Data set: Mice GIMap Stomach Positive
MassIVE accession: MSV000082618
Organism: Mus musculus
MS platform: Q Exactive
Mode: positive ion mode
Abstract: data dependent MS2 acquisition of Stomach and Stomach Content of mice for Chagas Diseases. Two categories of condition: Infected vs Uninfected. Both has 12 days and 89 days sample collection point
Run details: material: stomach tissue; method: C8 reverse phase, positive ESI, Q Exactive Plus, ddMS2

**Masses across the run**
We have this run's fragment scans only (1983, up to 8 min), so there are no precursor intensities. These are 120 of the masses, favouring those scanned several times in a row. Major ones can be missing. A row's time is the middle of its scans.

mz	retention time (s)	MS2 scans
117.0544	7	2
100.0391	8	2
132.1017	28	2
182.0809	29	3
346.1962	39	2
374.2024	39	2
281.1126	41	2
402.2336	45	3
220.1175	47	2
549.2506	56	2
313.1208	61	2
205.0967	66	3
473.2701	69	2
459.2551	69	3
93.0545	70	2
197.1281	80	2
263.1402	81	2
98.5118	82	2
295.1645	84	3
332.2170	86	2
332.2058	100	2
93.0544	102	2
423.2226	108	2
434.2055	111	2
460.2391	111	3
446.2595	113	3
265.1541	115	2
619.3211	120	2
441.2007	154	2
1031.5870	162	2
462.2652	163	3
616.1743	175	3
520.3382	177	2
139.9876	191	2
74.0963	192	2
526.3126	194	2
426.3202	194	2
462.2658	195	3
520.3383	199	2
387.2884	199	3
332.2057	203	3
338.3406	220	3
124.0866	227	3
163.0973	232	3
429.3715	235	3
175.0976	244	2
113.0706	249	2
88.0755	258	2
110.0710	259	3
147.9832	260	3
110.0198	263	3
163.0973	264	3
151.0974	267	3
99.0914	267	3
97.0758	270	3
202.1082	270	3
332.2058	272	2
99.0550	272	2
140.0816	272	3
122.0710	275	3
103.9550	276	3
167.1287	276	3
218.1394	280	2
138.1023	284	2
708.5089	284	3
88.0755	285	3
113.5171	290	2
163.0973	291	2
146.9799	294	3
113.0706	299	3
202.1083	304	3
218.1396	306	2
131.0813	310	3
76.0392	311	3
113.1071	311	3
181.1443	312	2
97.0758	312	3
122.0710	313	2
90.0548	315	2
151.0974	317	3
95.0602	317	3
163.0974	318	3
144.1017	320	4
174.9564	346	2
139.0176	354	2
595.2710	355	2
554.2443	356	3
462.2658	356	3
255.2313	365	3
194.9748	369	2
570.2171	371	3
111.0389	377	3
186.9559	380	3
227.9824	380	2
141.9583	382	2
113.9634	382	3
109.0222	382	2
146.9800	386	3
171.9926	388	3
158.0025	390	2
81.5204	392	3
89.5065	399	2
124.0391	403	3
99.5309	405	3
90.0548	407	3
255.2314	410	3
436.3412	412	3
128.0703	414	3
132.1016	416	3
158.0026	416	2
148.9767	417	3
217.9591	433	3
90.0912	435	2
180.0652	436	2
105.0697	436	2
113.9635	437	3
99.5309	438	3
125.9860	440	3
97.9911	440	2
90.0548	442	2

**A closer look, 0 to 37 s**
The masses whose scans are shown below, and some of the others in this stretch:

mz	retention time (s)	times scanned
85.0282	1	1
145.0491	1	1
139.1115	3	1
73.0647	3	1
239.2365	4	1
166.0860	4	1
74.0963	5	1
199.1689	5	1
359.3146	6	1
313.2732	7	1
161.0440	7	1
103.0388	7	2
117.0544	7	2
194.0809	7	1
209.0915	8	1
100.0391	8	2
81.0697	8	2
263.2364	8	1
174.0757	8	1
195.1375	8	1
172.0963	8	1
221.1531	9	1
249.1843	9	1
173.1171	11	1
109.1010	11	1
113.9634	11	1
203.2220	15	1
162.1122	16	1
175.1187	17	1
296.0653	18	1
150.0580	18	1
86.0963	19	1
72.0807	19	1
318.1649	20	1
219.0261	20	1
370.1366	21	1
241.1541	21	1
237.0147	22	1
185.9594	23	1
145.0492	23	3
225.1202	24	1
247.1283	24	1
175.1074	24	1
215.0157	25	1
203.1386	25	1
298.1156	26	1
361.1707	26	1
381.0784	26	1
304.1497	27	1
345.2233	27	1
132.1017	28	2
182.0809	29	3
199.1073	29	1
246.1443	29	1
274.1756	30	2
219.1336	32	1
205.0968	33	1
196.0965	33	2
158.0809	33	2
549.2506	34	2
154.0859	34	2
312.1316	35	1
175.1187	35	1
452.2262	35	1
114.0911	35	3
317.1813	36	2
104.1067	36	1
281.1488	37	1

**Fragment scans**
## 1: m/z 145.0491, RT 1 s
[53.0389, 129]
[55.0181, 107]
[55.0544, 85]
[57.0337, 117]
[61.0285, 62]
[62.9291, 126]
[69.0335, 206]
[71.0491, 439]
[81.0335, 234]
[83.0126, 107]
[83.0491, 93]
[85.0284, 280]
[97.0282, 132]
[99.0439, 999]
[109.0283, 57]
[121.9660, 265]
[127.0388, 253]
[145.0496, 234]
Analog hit: Monomethyl glutaric acid | COC(=O)CCCC(=O)O | [M+H-H2O]+ | delta +15.9949 | +O. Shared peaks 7, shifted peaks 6. Ion formula C6H9O4+. The scaffold is a hypothesis.
Annotated peaks: 53.0389 = C4H5+ loss of C2H4O4 | 55.0181 = C3H3O+ loss of C3H6O3 | 55.0544 = C4H7+ loss of C2H2O4 | 57.0337 = C3H5O+ loss of C3H4O3 | 61.0285 = C2H5O2+ loss of C4H4O2 | 69.0335 = C4H5O+ loss of C2H4O3 | 71.0491 = C4H7O+ loss of C2H2O3 | 81.0335 = C5H5O+ loss of CH2O2 + H2O | 83.0491 = C5H7O+ loss of CH2O3 | 85.0284 = C4H5O2+ loss of C2H4O2 | 97.0282 = C5H5O2+ loss of CH4O2 | 99.0439 = C5H7O2+ loss of CH2O2 | 127.0388 = C6H7O3+ loss of H2O | 145.0496 = C6H9O4+ precursor

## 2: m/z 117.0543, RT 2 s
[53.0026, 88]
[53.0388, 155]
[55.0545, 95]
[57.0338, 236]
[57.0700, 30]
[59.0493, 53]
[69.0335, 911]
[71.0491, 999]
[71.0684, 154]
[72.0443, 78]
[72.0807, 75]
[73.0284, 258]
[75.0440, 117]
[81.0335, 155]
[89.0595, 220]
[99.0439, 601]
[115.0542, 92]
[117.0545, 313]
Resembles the [M+H-H2O]+ spectrum of Monomethyl glutaric acid (COC(=O)CCCC(=O)O, m/z 129.0546); the precursor differs by -C. (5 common, 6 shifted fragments) That gives C5H9O3+. The formula is firmer than the structure.
Annotated peaks: 53.0388 = C4H5+ loss of CH2O2 + H2O | 55.0545 = C4H7+ loss of CH2O3 | 57.0338 = C3H5O+ loss of C2H4O2 | 59.0493 = C3H7O+ loss of C2H2O2 | 69.0335 = C4H5O+ loss of CH4O2 | 71.0491 = C4H7O+ loss of CH2O2 | 73.0284 = C3H5O2+ loss of C2H4O | 81.0335 = C5H5O+ loss of 2 H2O | 99.0439 = C5H7O2+ loss of H2O | 117.0545 = C5H9O3+ precursor

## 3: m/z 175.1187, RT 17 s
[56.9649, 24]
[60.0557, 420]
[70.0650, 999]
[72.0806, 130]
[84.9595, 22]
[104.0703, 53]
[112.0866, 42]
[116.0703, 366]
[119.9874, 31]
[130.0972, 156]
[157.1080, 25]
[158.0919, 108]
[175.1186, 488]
C6H14N4O2, seen as [M+H]+. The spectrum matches Arginine, N=C(N)NCCCC(N)C(=O)O (MSI level 2).
Annotated peaks: 70.0650 = C4H8N+ loss of C2H7N3O2 | 72.0806 = C4H10N+ loss of C2H5N3O2 | 112.0866 = C5H10N3+ loss of CH5NO2 | 116.0703 = C5H10NO2+ from *CCCC(N)C(=O)O | 130.0972 = C5H12N3O+ loss of CH3NO | 158.0919 = C6H12N3O2+ loss of NH3 | 175.1186 = C6H15N4O2+ precursor

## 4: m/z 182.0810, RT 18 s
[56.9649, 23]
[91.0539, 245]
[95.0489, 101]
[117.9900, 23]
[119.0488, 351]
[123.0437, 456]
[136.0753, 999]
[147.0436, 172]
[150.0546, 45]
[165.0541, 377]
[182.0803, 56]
Ion formula C9H12NO3+; adduct and structure open.
Annotated peaks: 91.0539 = C7H7+ loss of C2H5NO3 | 95.0489 = C6H7O+ loss of C3H5NO2 | 119.0488 = C8H7O+ loss of CH5NO2 | 123.0437 = C7H7O2+ loss of C2H5NO | 136.0753 = C8H10NO+ loss of CH2O2 | 147.0436 = C9H7O2+ loss of H2O + NH3 | 150.0546 = C8H8NO2+ loss of CH4O | 165.0541 = C9H9O3+ loss of NH3 | 182.0803 = C9H12NO3+ precursor

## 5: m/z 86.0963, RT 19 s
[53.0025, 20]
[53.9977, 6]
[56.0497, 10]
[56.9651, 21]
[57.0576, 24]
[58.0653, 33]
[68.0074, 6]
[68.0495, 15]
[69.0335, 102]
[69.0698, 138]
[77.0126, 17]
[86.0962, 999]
Ion C5H12N+, likely [M+H]+ of C5H11N; structure open.
Ranked candidates for C5H11N [M+H]+: 0.09 pentan-2-imine, CCCC(C)=N | 0.06 Piperidine, C1CCNCC1 | 0.03 2-methylbutan-1-imine, CCC(C)C=N | 0.82 something else
Annotated peaks: 56.0497 = C3H6N+ loss of C2H6 | 58.0653 = C3H8N+ loss of C2H4 | 69.0698 = C5H9+ loss of NH3 | 86.0962 = C5H12N+ precursor

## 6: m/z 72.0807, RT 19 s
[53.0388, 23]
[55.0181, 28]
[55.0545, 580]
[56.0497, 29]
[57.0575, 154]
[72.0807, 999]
Ion formula C4H10N+; adduct and structure open. May be an in-source fragment.
Annotated peaks: 55.0545 = C4H7+ loss of NH3 | 56.0497 = C3H6N+ loss of CH4 | 72.0807 = C4H10N+ precursor

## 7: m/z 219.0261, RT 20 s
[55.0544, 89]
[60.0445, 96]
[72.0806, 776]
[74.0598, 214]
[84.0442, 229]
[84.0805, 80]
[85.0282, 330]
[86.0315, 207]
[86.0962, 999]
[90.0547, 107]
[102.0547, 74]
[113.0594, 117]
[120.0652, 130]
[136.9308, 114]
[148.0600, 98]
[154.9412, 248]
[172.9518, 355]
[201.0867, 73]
By mass alone: 102.0547 C4H8NO2+, 90.0547 C3H8NO2+, 85.0282 C4H5O2+, 84.0442 C4H6NO+, 74.0598 C3H8NO+, 60.0445 C2H6NO+. Possible markers: 84.0442 (glutamate or glutamine fragment).

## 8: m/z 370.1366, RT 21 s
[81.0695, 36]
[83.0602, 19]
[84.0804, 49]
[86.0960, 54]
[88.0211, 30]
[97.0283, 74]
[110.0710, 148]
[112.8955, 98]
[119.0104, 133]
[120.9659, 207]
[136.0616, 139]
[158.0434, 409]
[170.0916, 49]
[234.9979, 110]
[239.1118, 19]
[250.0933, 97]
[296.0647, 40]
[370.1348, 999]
Ion formula C14H25KN3O6+; adduct and structure open. Another ion of the same compound would help confirm this.

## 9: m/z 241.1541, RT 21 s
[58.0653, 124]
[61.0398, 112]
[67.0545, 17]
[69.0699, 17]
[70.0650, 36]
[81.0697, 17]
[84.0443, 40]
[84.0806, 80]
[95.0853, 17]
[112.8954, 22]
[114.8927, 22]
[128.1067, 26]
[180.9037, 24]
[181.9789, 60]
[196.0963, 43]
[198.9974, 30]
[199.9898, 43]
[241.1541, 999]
[M]+ of C12H21N2O3, probably N,N-dimethyl-prolyl-proline, C[N+]1(C)CCCC1C(=O)N1CCCC1C(=O)O.
Ranked candidates for C12H21N2O3 [M]+: 0.71 N,N-dimethyl-prolyl-proline, C[N+]1(C)CCCC1C(=O)N1CCCC1C(=O)O | 0.29 something else
Annotated peaks: 58.0653 = C3H8N+ dimethyliminium | 67.0545 = C5H7+ loss of C7H14N2O3 | 69.0699 = C5H9+ loss of C7H12N2O3 | 70.0650 = C4H8N+ pyrrolinium (proline/pyrrolidine immonium) | 81.0697 = C6H9+ loss of C6H12N2O3 | 84.0443 = C4H6NO+ loss of C8H15NO2 | 84.0806 = C5H10N+ loss of C7H11NO3 | 95.0853 = C7H11+ loss of C5H10N2O3 | 128.1067 = C7H14NO+ loss of C5H7NO2 | 196.0963 = C10H14NO3+ loss of C2H7N | 241.1541 = C12H21N2O3+ precursor

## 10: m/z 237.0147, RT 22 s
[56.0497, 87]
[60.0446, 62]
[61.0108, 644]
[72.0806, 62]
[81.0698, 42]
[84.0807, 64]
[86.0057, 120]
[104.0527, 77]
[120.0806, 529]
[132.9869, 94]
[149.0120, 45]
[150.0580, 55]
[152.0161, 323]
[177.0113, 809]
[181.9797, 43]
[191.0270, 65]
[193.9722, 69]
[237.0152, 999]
[M+H]+ of C10H8N2OS2; best candidate, uncertain: 2-(4,5-dihydro-1,3-thiazol-2-yl)-1,3-benzothiazol-6-ol, Oc1ccc2nc(C3=NCCS3)sc2c1. Likely class: Benzothiazoles.
Ranked candidates for C10H8N2OS2 [M+H]+: 0.52 2-(4,5-dihydro-1,3-thiazol-2-yl)-1,3-benzothiazol-6-ol, Oc1ccc2nc(C3=NCCS3)sc2c1 | 0.07 2-(4,5-dihydro-1,3-thiazol-2-yl)-1,2-benzothiazol-3-one, O=c1c2ccccc2sn1C1=NCCS1 | 0.03 2-(4,5-dihydro-1,3-thiazol-2-yl)-1,3-benzothiazol-4-ol, Oc1cccc2sc(C3=NCCS3)nc12 | 0.38 something else
Annotated peaks: 61.0108 = C2H5S+ loss of C8H4N2OS | 86.0057 = C3H4NS+ loss of C7H5NOS | 152.0161 = C7H6NOS+ loss of C3H3NS | 177.0113 = C8H5N2OS+ loss of C2H4S | 191.0270 = C9H7N2OS+ loss of CH2S | 237.0152 = C10H9N2OS2+ precursor

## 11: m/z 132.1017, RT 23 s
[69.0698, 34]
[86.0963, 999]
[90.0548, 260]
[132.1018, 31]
Ion C6H14NO2+, likely [M+H]+ of C6H13NO2; structure open.
Ranked candidates for C6H13NO2 [M+H]+: 0.24 Leucine, CC(C)CC(N)C(=O)O | 0.06 Isoleucine, CCC(C)C(N)C(=O)O | 0.70 something else
Annotated peaks: 86.0963 = C5H12N+ loss of CH2O2 | 90.0548 = C3H8NO2+ loss of C3H6 | 132.1018 = C6H14NO2+ precursor

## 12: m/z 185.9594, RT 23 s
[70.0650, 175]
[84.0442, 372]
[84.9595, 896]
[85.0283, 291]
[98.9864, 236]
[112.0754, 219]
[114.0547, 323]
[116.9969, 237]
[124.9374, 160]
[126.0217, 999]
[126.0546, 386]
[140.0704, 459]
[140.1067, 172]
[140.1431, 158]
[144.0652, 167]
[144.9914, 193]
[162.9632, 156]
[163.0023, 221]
Unassigned.

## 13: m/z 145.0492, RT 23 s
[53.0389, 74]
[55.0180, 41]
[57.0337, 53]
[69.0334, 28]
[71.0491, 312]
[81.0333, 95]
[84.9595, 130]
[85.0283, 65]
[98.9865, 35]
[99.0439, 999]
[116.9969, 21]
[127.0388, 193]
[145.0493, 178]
Ion formula C6H9O4+; adduct and structure open.
Annotated peaks: 53.0389 = C4H5+ loss of C2H4O4 | 55.0180 = C3H3O+ loss of C3H6O3 | 57.0337 = C3H5O+ loss of C3H4O3 | 71.0491 = C4H7O+ loss of C2H2O3 | 81.0333 = C5H5O+ loss of CH2O2 + H2O | 85.0283 = C4H5O2+ loss of C2H4O2 | 99.0439 = C5H7O2+ loss of CH2O2 | 127.0388 = C6H7O3+ loss of H2O | 145.0493 = C6H9O4+ precursor

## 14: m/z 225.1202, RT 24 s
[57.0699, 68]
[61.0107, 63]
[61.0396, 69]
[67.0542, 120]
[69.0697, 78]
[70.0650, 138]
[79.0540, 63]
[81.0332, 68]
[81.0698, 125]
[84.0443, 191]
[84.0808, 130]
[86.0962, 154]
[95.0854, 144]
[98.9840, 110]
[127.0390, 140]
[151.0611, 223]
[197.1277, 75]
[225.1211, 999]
Ion C9H18N2NaO3+, likely [M+Na]+ of C9H18N2O3; structure open. A better scan would help confirm this.
Annotated peaks: 57.0699 = C4H9+ loss of C5H9N2NaO3 | 67.0542 = C5H7+ loss of C4H11N2NaO3 | 69.0697 = C5H9+ loss of C4H9N2NaO3 | 70.0650 = C4H8N+ loss of C5H10NNaO3 | 79.0540 = C6H7+ | 81.0332 = C5H5O+ | 81.0698 = C6H9+ loss of C3H9N2NaO3 | 84.0443 = C4H6NO+ loss of C5H12NNaO2 | 84.0808 = C5H10N+ loss of C4H8NNaO3 | 86.0962 = C5H12N+ loss of C4H6NNaO3 | 95.0854 = C7H11+ loss of C2H7N2NaO3 | 127.0390 = C6H7O3+ | 225.1211 = C9H18N2NaO3+ precursor

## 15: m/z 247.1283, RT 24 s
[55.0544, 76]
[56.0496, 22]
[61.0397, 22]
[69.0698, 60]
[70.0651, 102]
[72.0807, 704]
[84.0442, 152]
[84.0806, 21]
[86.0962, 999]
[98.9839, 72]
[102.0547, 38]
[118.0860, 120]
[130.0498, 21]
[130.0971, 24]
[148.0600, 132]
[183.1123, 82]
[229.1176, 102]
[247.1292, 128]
[M+H]+ of C10H18N2O5; probably Val-Glu, CC(C)C(N)C(=O)NC(CCC(=O)O)C(=O)O or a near isomer.
Annotated peaks: 55.0544 = C4H7+ loss of C6H12N2O5 | 69.0698 = C5H9+ loss of C5H10N2O5 | 70.0651 = C4H8N+ loss of C6H11NO5 | 72.0807 = C4H10N+ loss of C6H9NO5 | 84.0442 = C4H6NO+ loss of C6H13NO4 | 86.0962 = C5H12N+ loss of C5H7NO5 | 118.0860 = C5H12NO2+ loss of C5H7NO3 | 148.0600 = C5H10NO4+ loss of C5H9NO | 183.1123 = C9H15N2O2+ loss of CH2O2 + H2O | 229.1176 = C10H17N2O4+ loss of H2O | 247.1292 = C10H19N2O5+ precursor

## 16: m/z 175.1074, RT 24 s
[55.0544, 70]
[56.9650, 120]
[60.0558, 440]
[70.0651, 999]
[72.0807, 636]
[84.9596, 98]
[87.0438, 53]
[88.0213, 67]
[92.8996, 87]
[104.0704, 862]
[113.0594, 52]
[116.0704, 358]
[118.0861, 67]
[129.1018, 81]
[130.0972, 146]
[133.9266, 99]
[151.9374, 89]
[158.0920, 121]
Ion C7H15N2O3+, likely [M+H]+ of C7H14N2O3; structure open.
Annotated peaks: 55.0544 = C4H7+ loss of C3H8N2O3 | 70.0651 = C4H8N+ loss of C3H7NO3 | 72.0807 = C4H10N+ loss of C3H5NO3 | 87.0438 = C4H7O2+ loss of C3H8N2O | 104.0704 = C4H10NO2+ loss of C3H5NO | 113.0594 = C6H9O2+ loss of CH6N2O | 116.0704 = C5H10NO2+ loss of C2H5NO | 118.0861 = C5H12NO2+ loss of C2H3NO | 129.1018 = C6H13N2O+ loss of CH2O2

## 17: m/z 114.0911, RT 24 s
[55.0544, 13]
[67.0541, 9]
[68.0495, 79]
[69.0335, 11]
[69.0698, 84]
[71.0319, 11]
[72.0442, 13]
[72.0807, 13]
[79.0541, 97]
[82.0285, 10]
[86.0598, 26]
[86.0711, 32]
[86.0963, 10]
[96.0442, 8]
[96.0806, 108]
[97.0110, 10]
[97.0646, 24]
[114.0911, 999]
Ion formula C6H12NO+; adduct and structure open.
Annotated peaks: 55.0544 = C4H7+ loss of C2H5NO | 67.0541 = C5H7+ loss of CH5NO | 68.0495 = C4H6N+ loss of C2H6O | 69.0335 = C4H5O+ loss of C2H7N | 69.0698 = C5H9+ loss of CH3NO | 72.0442 = C3H6NO+ loss of C3H6 | 72.0807 = C4H10N+ loss of C2H2O | 79.0541 = C6H7+ loss of H2O + NH3 | 86.0598 = C4H8NO+ loss of C2H4 | 86.0963 = C5H12N+ loss of CO | 96.0806 = C6H10N+ loss of H2O | 97.0646 = C6H9O+ loss of NH3 | 114.0911 = C6H12NO+ precursor

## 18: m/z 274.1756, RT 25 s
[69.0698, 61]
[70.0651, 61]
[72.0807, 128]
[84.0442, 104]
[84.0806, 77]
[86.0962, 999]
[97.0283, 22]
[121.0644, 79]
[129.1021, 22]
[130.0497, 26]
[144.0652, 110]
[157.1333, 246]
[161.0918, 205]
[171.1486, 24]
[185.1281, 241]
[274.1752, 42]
Ion C12H24N3O4+, likely [M+H]+ of C12H23N3O4; structure open.
Ranked candidates for C12H23N3O4 [M+H]+: 0.13 Ile-Ala-Ala, CCC(C)C(N)C(=O)NC(C)C(=O)NC(C)C(=O)O | 0.07 Leu-Ala-Ala, CC(C)CC(N)C(=O)NC(C)C(=O)NC(C)C(=O)O | 0.05 Ala-Ile-Ala, CCC(C)C(NC(=O)C(C)N)C(=O)NC(C)C(=O)O | 0.03 Ala-Leu-Ala, CC(C)CC(NC(=O)C(C)N)C(=O)NC(C)C(=O)O | 0.72 something else
Annotated peaks: 69.0698 = C5H9+ | 70.0651 = C4H8N+ | 72.0807 = C4H10N+ | 84.0442 = C4H6NO+ loss of C8H18N2O3 | 84.0806 = C5H10N+ loss of C7H14N2O4 | 86.0962 = C5H12N+ loss of C7H12N2O4 | 121.0644 = C8H9O+ | 144.0652 = C6H10NO3+ loss of C6H14N2O | 157.1333 = C8H17N2O+ loss of C4H7NO3 | 161.0918 = C6H13N2O3+ loss of C6H11NO | 185.1281 = C9H17N2O2+ loss of C3H7NO2 | 274.1752 = C12H24N3O4+ precursor

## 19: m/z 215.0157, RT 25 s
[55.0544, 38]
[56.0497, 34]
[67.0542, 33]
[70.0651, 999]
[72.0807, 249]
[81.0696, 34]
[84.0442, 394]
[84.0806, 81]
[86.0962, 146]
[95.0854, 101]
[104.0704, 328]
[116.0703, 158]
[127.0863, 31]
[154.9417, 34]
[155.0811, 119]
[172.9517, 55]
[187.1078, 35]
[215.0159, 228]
Not annotated.

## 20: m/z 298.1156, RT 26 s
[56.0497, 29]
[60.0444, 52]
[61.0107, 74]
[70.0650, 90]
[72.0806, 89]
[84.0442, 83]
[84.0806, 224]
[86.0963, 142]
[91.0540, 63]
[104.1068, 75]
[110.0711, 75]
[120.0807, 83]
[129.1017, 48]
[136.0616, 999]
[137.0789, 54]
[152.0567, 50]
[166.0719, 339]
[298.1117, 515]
By mass alone: 166.0719 C6H8N5O+, 136.0616 C5H6N5+, 120.0807 C8H10N+, 110.0711 C5H8N3+, 104.1068 C5H14NO+, 91.0540 C7H7+, 86.0963 C5H12N+, 84.0806 C5H10N+, 84.0442 C4H6NO+, 72.0806 C4H10N+, 70.0650 C4H8N+, 60.0444 C2H6NO+. Possible markers: 136.0616 (protonated adenine), 84.0806 (lysine or pipecolate immonium).

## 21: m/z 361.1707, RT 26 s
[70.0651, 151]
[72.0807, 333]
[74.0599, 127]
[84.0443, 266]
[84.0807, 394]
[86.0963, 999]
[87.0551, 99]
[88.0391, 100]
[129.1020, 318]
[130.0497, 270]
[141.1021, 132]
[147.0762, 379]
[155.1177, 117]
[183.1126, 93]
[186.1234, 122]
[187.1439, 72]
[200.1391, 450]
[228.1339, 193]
Ion C14H25N4O7+, likely [M+H]+ of C14H24N4O7; structure open. Likely class: Polypeptides.
Ranked candidates for C14H24N4O7 [M+H]+: 0.08 Asn-Ile-Asp, CCC(C)C(NC(=O)C(N)CC(N)=O)C(=O)NC(CC(=O)O)C(=O)O | 0.04 Asn-Leu-Asp, CC(C)CC(NC(=O)C(N)CC(N)=O)C(=O)NC(CC(=O)O)C(=O)O | 0.88 something else
Annotated peaks: 70.0651 = C4H8N+ | 72.0807 = C4H10N+ | 74.0599 = C3H8NO+ | 84.0443 = C4H6NO+ | 84.0807 = C5H10N+ | 86.0963 = C5H12N+ | 87.0551 = C3H7N2O+ | 88.0391 = C3H6NO2+ | 129.1020 = C6H13N2O+ | 130.0497 = C5H8NO3+ | 141.1021 = C7H13N2O+ | 147.0762 = C5H11N2O3+ | 155.1177 = C8H15N2O+ | 183.1126 = C9H15N2O2+ loss of C5H10N2O5 | 186.1234 = C8H16N3O2+ loss of C6H9NO5 | 187.1439 = C9H19N2O2+ loss of C5H6N2O5 | 200.1391 = C9H18N3O2+ loss of C5H7NO5 | 228.1339 = C10H18N3O3+ loss of C4H7NO4

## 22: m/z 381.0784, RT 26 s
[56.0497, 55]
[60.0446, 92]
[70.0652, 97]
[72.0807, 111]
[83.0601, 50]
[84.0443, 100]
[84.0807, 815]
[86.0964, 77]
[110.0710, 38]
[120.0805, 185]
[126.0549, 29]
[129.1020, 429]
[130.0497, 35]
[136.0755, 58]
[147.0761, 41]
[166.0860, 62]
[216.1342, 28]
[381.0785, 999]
By mass alone: 166.0860 C9H12NO2+, 147.0761 C5H11N2O3+, 136.0755 C8H10NO+, 129.1020 C6H13N2O+, 120.0805 C8H10N+, 86.0964 C5H12N+, 84.0807 C5H10N+, 84.0443 C4H6NO+, 83.0601 C4H7N2+, 72.0807 C4H10N+, 70.0652 C4H8N+, 60.0446 C2H6NO+, 56.0497 C3H6N+. Possible markers: 120.0805 (phenylalanine immonium), 84.0807 (lysine or pipecolate immonium).

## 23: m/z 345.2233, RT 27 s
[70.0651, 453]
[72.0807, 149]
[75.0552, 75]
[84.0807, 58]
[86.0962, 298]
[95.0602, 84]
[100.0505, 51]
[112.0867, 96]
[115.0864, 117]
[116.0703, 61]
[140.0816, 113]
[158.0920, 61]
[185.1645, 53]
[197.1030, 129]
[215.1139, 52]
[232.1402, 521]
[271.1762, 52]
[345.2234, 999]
Tentatively Gly-Arg-Ile, CCC(C)C(NC(=O)C(CCCN=C(N)N)NC(=O)CN)C(=O)O or a related isomer (C14H28N6O4, [M+H]+).
Annotated peaks: 70.0651 = C4H8N+ | 72.0807 = C4H10N+ | 75.0552 = C2H7N2O+ | 84.0807 = C5H10N+ | 86.0962 = C5H12N+ | 95.0602 = C5H7N2+ | 100.0505 = C3H6N3O+ | 112.0867 = C5H10N3+ | 115.0864 = C5H11N2O+ | 116.0703 = C5H10NO2+ | 140.0816 = C6H10N3O+ | 158.0920 = C6H12N3O2+ loss of C8H17N3O2 | 185.1645 = C10H21N2O+ loss of C4H8N4O3 | 197.1030 = C8H13N4O2+ loss of C6H16N2O2 | 215.1139 = C8H15N4O3+ loss of C6H14N2O | 232.1402 = C8H18N5O3+ loss of C6H11NO | 271.1762 = C12H23N4O3+ loss of C2H6N2O | 345.2234 = C14H29N6O4+ precursor

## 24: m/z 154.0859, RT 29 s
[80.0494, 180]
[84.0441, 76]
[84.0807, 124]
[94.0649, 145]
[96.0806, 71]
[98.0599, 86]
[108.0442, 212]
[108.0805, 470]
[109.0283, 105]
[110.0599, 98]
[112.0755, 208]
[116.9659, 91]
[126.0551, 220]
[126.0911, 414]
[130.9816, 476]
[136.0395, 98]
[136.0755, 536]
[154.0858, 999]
Ion formula C8H12NO2+; adduct and structure open.
Annotated peaks: 80.0494 = C5H6N+ loss of C3H6O2 | 84.0441 = C4H6NO+ loss of C4H6O | 84.0807 = C5H10N+ loss of C3H2O2 | 94.0649 = C6H8N+ loss of C2H4O2 | 96.0806 = C6H10N+ loss of C2H2O2 | 98.0599 = C5H8NO+ loss of C3H4O | 108.0442 = C6H6NO+ loss of C2H6O | 108.0805 = C7H10N+ loss of CH2O2 | 109.0283 = C6H5O2+ loss of C2H7N | 110.0599 = C6H8NO+ loss of C2H4O | 112.0755 = C6H10NO+ loss of C2H2O | 126.0551 = C6H8NO2+ loss of C2H4 | 126.0911 = C7H12NO+ loss of CO | 136.0755 = C8H10NO+ loss of H2O | 154.0858 = C8H12NO2+ precursor

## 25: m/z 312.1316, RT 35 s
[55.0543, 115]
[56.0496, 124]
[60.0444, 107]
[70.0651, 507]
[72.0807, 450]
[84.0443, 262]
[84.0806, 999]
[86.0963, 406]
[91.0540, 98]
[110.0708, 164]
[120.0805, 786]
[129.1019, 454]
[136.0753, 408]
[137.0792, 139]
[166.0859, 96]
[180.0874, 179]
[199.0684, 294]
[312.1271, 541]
Appears at about the same time as scan 18, and together they fit one molecule, C12H23N3O4, as [M+H]+ there and [M+K]+ here. From this scan alone: By mass alone: 136.0753 C8H10NO+, 129.1019 C6H13N2O+, 120.0805 C8H10N+, 110.0708 C5H8N3+, 91.0540 C7H7+, 86.0963 C5H12N+, 84.0806 C5H10N+, 84.0443 C4H6NO+, 72.0807 C4H10N+, 70.0651 C4H8N+, 60.0444 C2H6NO+, 56.0496 C3H6N+, 55.0543 C4H7+. Possible markers: 136.0753 (tyrosine immonium), 120.0805 (phenylalanine immonium), 110.0708 (histidine immonium).

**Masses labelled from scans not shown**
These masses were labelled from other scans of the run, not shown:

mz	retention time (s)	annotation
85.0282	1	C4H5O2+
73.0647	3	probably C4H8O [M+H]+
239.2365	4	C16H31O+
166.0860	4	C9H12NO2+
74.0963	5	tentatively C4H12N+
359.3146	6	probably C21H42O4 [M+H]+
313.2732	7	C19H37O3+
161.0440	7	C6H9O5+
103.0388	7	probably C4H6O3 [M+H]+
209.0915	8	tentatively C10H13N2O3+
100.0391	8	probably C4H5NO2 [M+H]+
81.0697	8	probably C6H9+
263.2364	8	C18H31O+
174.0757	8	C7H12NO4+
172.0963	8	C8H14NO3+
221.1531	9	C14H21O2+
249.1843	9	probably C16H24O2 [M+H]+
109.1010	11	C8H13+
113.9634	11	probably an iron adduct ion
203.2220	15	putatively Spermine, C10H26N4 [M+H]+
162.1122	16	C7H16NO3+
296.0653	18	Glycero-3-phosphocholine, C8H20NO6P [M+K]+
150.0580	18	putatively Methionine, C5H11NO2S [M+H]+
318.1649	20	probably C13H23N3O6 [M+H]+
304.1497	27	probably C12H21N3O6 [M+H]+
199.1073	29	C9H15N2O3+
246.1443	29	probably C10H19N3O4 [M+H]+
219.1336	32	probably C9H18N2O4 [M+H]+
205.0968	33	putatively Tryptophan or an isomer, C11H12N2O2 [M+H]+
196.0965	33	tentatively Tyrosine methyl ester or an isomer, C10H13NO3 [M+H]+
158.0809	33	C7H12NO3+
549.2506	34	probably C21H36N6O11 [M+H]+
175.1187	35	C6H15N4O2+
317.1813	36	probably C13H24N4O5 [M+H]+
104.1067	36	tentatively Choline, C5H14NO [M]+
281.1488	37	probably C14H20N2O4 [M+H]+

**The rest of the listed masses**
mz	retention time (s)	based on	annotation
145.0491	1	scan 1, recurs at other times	C6H9O4+ (perhaps background, or a peak's tail)
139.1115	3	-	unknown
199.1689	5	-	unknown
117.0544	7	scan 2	C5H9O3+
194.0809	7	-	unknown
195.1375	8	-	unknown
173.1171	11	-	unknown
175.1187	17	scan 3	putatively Arginine, C6H14N4O2 [M+H]+
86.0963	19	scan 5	probably C5H11N [M+H]+
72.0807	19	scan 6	C4H10N+
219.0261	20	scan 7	unknown
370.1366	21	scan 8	probably C14H25KN3O6+
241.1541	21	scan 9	likely N,N-dimethyl-prolyl-proline, C12H21N2O3 [M]+
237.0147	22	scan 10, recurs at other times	tentatively 2-(4,5-dihydro-1,3-thiazol-2-yl)-1,3-benzothiazol-6-ol, C10H8N2OS2 [M+H]+ (perhaps background, or a peak's tail)
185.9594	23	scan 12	unknown
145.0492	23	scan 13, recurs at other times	C6H9O4+ (perhaps background, or a peak's tail)
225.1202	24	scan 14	probably C9H18N2O3 [M+Na]+
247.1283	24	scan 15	likely Val-Glu or an isomer, C10H18N2O5 [M+H]+
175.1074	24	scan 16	probably C7H14N2O3 [M+H]+
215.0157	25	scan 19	unknown
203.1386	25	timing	probably [M+H]+ of the molecule that gives 225.1202 (C9H18N2O3)
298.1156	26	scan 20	unknown
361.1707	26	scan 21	probably C14H24N4O7 [M+H]+
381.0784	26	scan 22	unknown
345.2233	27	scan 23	tentatively Gly-Arg-Ile or an isomer, C14H28N6O4 [M+H]+
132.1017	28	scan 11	probably C6H13NO2 [M+H]+
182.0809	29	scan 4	C9H12NO3+
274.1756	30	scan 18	probably C12H23N3O4 [M+H]+
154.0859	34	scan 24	C8H12NO2+
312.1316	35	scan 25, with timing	probably [M+K]+ of the molecule that gives 274.1756 (C12H23N3O4)
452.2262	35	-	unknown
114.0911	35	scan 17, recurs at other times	C6H12NO+ (perhaps background, or a peak's tail)

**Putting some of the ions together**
- At 24 s, 2 masses probably come from one molecule, C9H18N2O3: 225.1202 [M+Na]+ and 203.1386 [M+H]+.
- At 30 s, 2 masses probably come from one molecule, C12H23N3O4: 274.1756 [M+H]+ and 312.1316 [M+K]+.